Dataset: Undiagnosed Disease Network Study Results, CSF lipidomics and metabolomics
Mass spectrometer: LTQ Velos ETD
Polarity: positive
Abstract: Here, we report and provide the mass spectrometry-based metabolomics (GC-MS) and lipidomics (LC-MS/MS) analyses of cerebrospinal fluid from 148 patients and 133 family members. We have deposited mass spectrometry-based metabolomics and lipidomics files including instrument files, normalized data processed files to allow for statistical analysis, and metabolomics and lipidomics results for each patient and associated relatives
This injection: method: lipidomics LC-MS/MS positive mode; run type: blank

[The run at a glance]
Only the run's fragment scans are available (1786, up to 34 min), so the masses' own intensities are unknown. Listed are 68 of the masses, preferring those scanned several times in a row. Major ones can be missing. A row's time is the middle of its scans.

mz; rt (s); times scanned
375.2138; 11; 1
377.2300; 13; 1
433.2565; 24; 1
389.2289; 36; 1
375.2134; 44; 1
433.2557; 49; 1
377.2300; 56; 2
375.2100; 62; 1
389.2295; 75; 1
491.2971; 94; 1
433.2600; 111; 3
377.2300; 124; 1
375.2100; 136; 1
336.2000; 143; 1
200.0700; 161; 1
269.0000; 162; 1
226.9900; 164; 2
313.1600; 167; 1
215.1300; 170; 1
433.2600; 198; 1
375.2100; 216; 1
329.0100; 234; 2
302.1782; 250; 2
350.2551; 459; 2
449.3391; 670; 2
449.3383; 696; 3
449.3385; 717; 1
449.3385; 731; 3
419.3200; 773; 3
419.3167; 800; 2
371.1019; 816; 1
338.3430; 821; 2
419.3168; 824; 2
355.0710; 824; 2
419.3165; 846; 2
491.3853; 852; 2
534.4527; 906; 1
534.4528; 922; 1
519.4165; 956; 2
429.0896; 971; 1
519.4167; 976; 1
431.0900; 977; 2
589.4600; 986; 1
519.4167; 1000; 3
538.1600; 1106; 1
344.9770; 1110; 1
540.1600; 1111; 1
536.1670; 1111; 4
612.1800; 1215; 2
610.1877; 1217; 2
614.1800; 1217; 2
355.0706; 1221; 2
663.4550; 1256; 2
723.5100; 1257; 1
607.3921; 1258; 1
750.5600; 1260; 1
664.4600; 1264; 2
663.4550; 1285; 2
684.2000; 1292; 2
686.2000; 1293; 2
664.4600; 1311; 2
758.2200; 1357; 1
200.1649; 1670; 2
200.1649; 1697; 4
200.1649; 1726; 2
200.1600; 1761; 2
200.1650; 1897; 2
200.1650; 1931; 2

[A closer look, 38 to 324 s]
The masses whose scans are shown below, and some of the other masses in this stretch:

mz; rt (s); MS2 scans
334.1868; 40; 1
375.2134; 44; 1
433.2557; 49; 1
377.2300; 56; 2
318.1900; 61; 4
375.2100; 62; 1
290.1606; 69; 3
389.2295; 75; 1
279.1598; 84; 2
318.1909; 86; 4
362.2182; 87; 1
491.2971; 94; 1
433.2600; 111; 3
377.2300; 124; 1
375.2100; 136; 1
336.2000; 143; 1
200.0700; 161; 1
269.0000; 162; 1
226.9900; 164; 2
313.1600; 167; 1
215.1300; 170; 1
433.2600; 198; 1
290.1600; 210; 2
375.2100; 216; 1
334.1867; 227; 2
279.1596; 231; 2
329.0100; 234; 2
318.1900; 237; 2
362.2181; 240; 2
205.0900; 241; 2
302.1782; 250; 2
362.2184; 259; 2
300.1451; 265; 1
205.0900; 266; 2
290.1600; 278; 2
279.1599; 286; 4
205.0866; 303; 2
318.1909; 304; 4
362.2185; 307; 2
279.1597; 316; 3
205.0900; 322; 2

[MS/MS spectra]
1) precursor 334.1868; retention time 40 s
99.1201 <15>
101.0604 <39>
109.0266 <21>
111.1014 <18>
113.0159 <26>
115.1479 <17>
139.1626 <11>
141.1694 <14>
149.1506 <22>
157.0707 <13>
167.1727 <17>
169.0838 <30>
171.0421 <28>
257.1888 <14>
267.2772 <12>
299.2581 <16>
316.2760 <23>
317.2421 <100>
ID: Fragments with one fitting formula: 115.1479 C8H19+.

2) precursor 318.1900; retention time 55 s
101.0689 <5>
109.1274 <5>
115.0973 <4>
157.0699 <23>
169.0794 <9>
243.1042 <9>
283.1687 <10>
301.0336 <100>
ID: Composition C15H28NO6+; not identified further. A better scan would help confirm this. Much of the strong signal is not assigned to this ion.

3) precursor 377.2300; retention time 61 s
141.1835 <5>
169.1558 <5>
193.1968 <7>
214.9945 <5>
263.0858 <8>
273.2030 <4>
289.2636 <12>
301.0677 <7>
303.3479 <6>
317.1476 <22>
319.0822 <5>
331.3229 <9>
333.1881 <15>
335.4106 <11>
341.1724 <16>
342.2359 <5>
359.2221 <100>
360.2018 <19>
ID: Losses from the precursor: NH3 to 360.2018, H2O to 359.2221.

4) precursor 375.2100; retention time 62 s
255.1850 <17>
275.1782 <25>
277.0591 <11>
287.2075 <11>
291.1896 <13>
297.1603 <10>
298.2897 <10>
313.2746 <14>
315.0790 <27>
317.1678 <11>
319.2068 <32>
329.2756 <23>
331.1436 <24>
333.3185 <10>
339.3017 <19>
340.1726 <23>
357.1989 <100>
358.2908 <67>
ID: Losses from the precursor: H2O to 357.1989, H2O + NH3 to 340.1726.

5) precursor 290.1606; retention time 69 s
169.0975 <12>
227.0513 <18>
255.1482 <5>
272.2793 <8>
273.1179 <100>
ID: Composition C13H24NO6+; not identified further. A better scan would help confirm this. Much of the strong signal is not assigned to this ion.

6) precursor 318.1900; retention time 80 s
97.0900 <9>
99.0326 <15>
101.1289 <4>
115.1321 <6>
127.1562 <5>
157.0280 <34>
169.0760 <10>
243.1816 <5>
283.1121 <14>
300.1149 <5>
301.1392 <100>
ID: Composition C15H28NO6+; not identified further. A better scan would help confirm this. Much of the strong signal is not assigned to this ion.

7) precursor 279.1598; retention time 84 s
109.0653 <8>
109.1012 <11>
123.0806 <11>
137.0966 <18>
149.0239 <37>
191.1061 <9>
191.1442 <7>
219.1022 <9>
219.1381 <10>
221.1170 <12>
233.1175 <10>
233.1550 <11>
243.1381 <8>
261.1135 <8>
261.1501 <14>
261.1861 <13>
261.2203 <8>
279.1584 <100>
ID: C16H23O4+; most likely C16H22O4 as [M+H]+. No structure assigned. Estimated probability 0.85.
Peaks:
  279.1584 C16H23O4+ (precursor)
  261.1501 C16H21O3+ (loss of H2O)
  243.1381 C16H19O2+ (loss of 2 H2O)
  233.1550 C15H21O2+ (loss of CH2O2)
  233.1175 C14H17O3+ (loss of C2H6O)
  221.1170 C13H17O3+ (loss of C3H6O)
  219.1381 C14H19O2+ (loss of C2H4O2)
  219.1022 C13H15O3+ (loss of C3H8O)
  191.1442 C13H19O+ (loss of C3H4O3)
  191.1061 C12H15O2+ (loss of C4H8O2)
  149.0239 C8H5O3+ (loss of C8H18O)
  137.0966 C9H13O+ (loss of C7H10O3)
  123.0806 C8H11O+ (loss of C8H12O3)
  109.1012 C8H13+ (loss of C8H10O4)
  109.0653 C7H9O+ (loss of C9H14O3)
Possible structures for C16H22O4 [M+H]+ (probability):
  Dibutyl phthalate, CCCCOC(=O)c1ccccc1C(=O)OCCCC (0.16)
  Octyl hydrogen phthalate, CCCCCCCCOC(=O)c1ccccc1C(=O)O (0.05)
  something else (0.79)

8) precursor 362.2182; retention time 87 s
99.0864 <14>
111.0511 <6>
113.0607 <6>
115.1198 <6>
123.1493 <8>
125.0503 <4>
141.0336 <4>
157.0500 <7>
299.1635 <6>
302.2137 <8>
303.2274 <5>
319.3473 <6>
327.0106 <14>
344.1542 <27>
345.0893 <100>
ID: Composition C17H32NO7+; not identified further. A better scan would help confirm this. Much of the strong signal is not assigned to this ion.

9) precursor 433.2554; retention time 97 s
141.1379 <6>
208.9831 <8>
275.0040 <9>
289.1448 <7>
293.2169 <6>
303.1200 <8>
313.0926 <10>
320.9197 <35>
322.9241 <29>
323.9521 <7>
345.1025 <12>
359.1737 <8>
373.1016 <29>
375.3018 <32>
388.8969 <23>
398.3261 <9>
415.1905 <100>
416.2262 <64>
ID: Tentative composition C25H37O6+. A better scan would help confirm this.

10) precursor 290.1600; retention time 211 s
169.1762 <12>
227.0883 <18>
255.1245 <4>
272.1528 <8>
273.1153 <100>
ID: Composition C13H24NO6+; not identified further. A better scan would help confirm this. Much of the strong signal is not assigned to this ion.

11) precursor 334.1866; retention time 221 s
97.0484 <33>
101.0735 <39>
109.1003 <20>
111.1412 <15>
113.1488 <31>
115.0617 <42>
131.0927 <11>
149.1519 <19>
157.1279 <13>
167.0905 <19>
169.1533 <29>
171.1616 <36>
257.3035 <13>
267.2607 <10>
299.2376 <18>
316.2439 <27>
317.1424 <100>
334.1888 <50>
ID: Composition C15H28NO7+; not identified further. A better scan would help confirm this. Much of the strong signal is not assigned to this ion.

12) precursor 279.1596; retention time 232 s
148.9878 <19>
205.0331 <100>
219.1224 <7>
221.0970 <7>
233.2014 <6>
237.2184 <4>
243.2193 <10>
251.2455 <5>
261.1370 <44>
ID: Composition C16H23O4+; not identified further. A better scan would help confirm this. Much of the strong signal is not assigned to this ion.

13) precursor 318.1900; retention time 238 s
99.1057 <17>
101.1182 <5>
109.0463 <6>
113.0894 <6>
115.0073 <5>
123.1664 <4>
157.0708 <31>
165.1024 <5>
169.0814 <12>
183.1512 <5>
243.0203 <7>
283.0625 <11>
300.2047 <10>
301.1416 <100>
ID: Composition C15H28NO6+; not identified further. A better scan would help confirm this. Much of the strong signal is not assigned to this ion.

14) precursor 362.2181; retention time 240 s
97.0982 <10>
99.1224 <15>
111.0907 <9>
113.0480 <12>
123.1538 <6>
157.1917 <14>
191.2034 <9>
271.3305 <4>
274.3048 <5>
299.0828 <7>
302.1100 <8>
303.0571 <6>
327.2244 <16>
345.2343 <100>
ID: Composition C17H32NO7+; not identified further. A better scan would help confirm this. Much of the strong signal is not assigned to this ion.

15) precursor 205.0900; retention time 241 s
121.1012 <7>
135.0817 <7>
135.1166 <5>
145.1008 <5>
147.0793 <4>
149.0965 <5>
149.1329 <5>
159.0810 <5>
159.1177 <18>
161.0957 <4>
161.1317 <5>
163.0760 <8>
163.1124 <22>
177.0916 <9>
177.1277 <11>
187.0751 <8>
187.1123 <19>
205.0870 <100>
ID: Unknown.

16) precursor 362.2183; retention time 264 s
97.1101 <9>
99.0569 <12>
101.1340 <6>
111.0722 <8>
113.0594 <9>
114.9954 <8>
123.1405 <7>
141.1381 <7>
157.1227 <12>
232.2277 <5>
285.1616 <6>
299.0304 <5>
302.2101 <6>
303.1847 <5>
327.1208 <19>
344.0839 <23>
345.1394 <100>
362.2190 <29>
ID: Fragments with one fitting formula: 141.1381 C8H17N2+, 101.1340 C7H17+, 99.0569 C4H7N2O+.

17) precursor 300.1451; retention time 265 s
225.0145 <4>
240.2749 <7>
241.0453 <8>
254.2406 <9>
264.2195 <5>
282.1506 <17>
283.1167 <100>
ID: Ranked ion formulas (unconfirmed): C14H22NO6+, score 0.34.

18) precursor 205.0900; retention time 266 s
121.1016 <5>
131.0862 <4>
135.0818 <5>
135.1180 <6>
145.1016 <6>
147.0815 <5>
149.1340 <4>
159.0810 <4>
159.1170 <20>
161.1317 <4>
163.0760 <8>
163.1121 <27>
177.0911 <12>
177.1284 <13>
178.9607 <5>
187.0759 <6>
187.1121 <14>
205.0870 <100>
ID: Unknown.

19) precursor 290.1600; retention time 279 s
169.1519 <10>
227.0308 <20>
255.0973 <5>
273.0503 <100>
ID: Composition C13H24NO6+; not identified further. A better scan would help confirm this. Much of the strong signal is not assigned to this ion.

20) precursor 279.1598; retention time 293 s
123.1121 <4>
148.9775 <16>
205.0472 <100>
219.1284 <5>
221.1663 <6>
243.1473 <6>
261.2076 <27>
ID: Composition C16H23O4+; not identified further. A better scan would help confirm this. Much of the strong signal is not assigned to this ion.

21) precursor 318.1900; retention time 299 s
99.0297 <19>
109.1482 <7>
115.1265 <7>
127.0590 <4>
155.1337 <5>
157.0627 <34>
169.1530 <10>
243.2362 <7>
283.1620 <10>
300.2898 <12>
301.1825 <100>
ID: Composition C15H28NO6+; not identified further. A better scan would help confirm this. Much of the strong signal is not assigned to this ion.

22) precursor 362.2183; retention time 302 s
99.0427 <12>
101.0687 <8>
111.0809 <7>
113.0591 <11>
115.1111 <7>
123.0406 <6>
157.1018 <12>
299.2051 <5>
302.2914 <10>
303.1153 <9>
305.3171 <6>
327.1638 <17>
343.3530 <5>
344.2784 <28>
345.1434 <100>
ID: Composition C17H32NO7+; not identified further. A better scan would help confirm this. Much of the strong signal is not assigned to this ion.

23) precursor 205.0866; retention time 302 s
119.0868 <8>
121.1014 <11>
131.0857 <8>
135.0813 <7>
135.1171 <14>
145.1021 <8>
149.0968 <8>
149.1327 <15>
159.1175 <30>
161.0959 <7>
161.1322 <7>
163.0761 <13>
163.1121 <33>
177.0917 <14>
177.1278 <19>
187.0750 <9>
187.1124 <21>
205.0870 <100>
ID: Tentative composition C12H13O3+. A better scan would help confirm this.

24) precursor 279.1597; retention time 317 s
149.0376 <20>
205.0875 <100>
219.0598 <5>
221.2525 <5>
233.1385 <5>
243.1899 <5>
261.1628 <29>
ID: C16H23O4+; most likely C16H22O4 as [M+H]+. No structure assigned. A better scan would help confirm this. Estimated probability 0.84.
Peaks:
  205.0875 C12H13O3+ (loss of C4H10O)

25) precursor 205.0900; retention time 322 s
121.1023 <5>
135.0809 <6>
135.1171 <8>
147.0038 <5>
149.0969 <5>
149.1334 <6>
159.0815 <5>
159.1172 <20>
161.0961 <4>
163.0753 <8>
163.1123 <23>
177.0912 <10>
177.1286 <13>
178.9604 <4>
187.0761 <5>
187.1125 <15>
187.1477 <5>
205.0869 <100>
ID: No confident match or formula.

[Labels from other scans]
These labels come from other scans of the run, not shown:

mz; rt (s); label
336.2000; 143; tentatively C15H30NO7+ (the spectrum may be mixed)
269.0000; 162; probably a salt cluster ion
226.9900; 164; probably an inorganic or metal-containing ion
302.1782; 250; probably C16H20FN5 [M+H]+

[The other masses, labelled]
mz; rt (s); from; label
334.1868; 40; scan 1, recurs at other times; unknown (perhaps background, or a peak's tail)
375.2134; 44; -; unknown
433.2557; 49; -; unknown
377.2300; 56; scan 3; unknown
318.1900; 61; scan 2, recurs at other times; probably C15H28NO6+ (the spectrum may be mixed) (perhaps background, or a peak's tail)
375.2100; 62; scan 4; unknown
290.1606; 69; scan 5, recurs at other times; probably C13H24NO6+ (the spectrum may be mixed) (perhaps background, or a peak's tail)
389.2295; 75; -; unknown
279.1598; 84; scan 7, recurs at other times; probably C16H22O4 [M+H]+ (perhaps background, or a peak's tail)
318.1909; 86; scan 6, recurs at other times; probably C15H28NO6+ (the spectrum may be mixed) (perhaps background, or a peak's tail)
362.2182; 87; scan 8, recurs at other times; probably C17H32NO7+ (the spectrum may be mixed) (perhaps background, or a peak's tail)
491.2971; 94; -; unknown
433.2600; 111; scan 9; tentatively C25H37O6+
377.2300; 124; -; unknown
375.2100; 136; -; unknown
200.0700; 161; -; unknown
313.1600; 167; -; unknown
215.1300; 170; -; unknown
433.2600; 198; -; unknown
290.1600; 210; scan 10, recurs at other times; probably C13H24NO6+ (the spectrum may be mixed) (perhaps background, or a peak's tail)
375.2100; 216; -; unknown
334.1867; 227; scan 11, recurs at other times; probably C15H28NO7+ (the spectrum may be mixed) (perhaps background, or a peak's tail)
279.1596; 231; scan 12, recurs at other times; probably C16H23O4+ (the spectrum may be mixed) (perhaps background, or a peak's tail)
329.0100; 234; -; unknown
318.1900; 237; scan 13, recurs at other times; probably C15H28NO6+ (the spectrum may be mixed) (perhaps background, or a peak's tail)
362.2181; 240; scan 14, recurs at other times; probably C17H32NO7+ (the spectrum may be mixed) (perhaps background, or a peak's tail)
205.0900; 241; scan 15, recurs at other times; unknown (perhaps background, or a peak's tail)
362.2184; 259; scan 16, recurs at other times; unknown (perhaps background, or a peak's tail)
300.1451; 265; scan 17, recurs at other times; unknown (perhaps background, or a peak's tail)
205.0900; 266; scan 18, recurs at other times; unknown (perhaps background, or a peak's tail)
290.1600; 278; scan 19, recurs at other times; probably C13H24NO6+ (the spectrum may be mixed) (perhaps background, or a peak's tail)
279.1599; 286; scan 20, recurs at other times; probably C16H23O4+ (the spectrum may be mixed) (perhaps background, or a peak's tail)
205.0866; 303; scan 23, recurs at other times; tentatively C12H13O3+ (perhaps background, or a peak's tail)
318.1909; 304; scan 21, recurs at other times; probably C15H28NO6+ (the spectrum may be mixed) (perhaps background, or a peak's tail)
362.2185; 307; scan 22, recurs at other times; probably C17H32NO7+ (the spectrum may be mixed) (perhaps background, or a peak's tail)
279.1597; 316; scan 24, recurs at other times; probably C16H22O4 [M+H]+ (perhaps background, or a peak's tail)
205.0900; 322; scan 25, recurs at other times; unknown (perhaps background, or a peak's tail)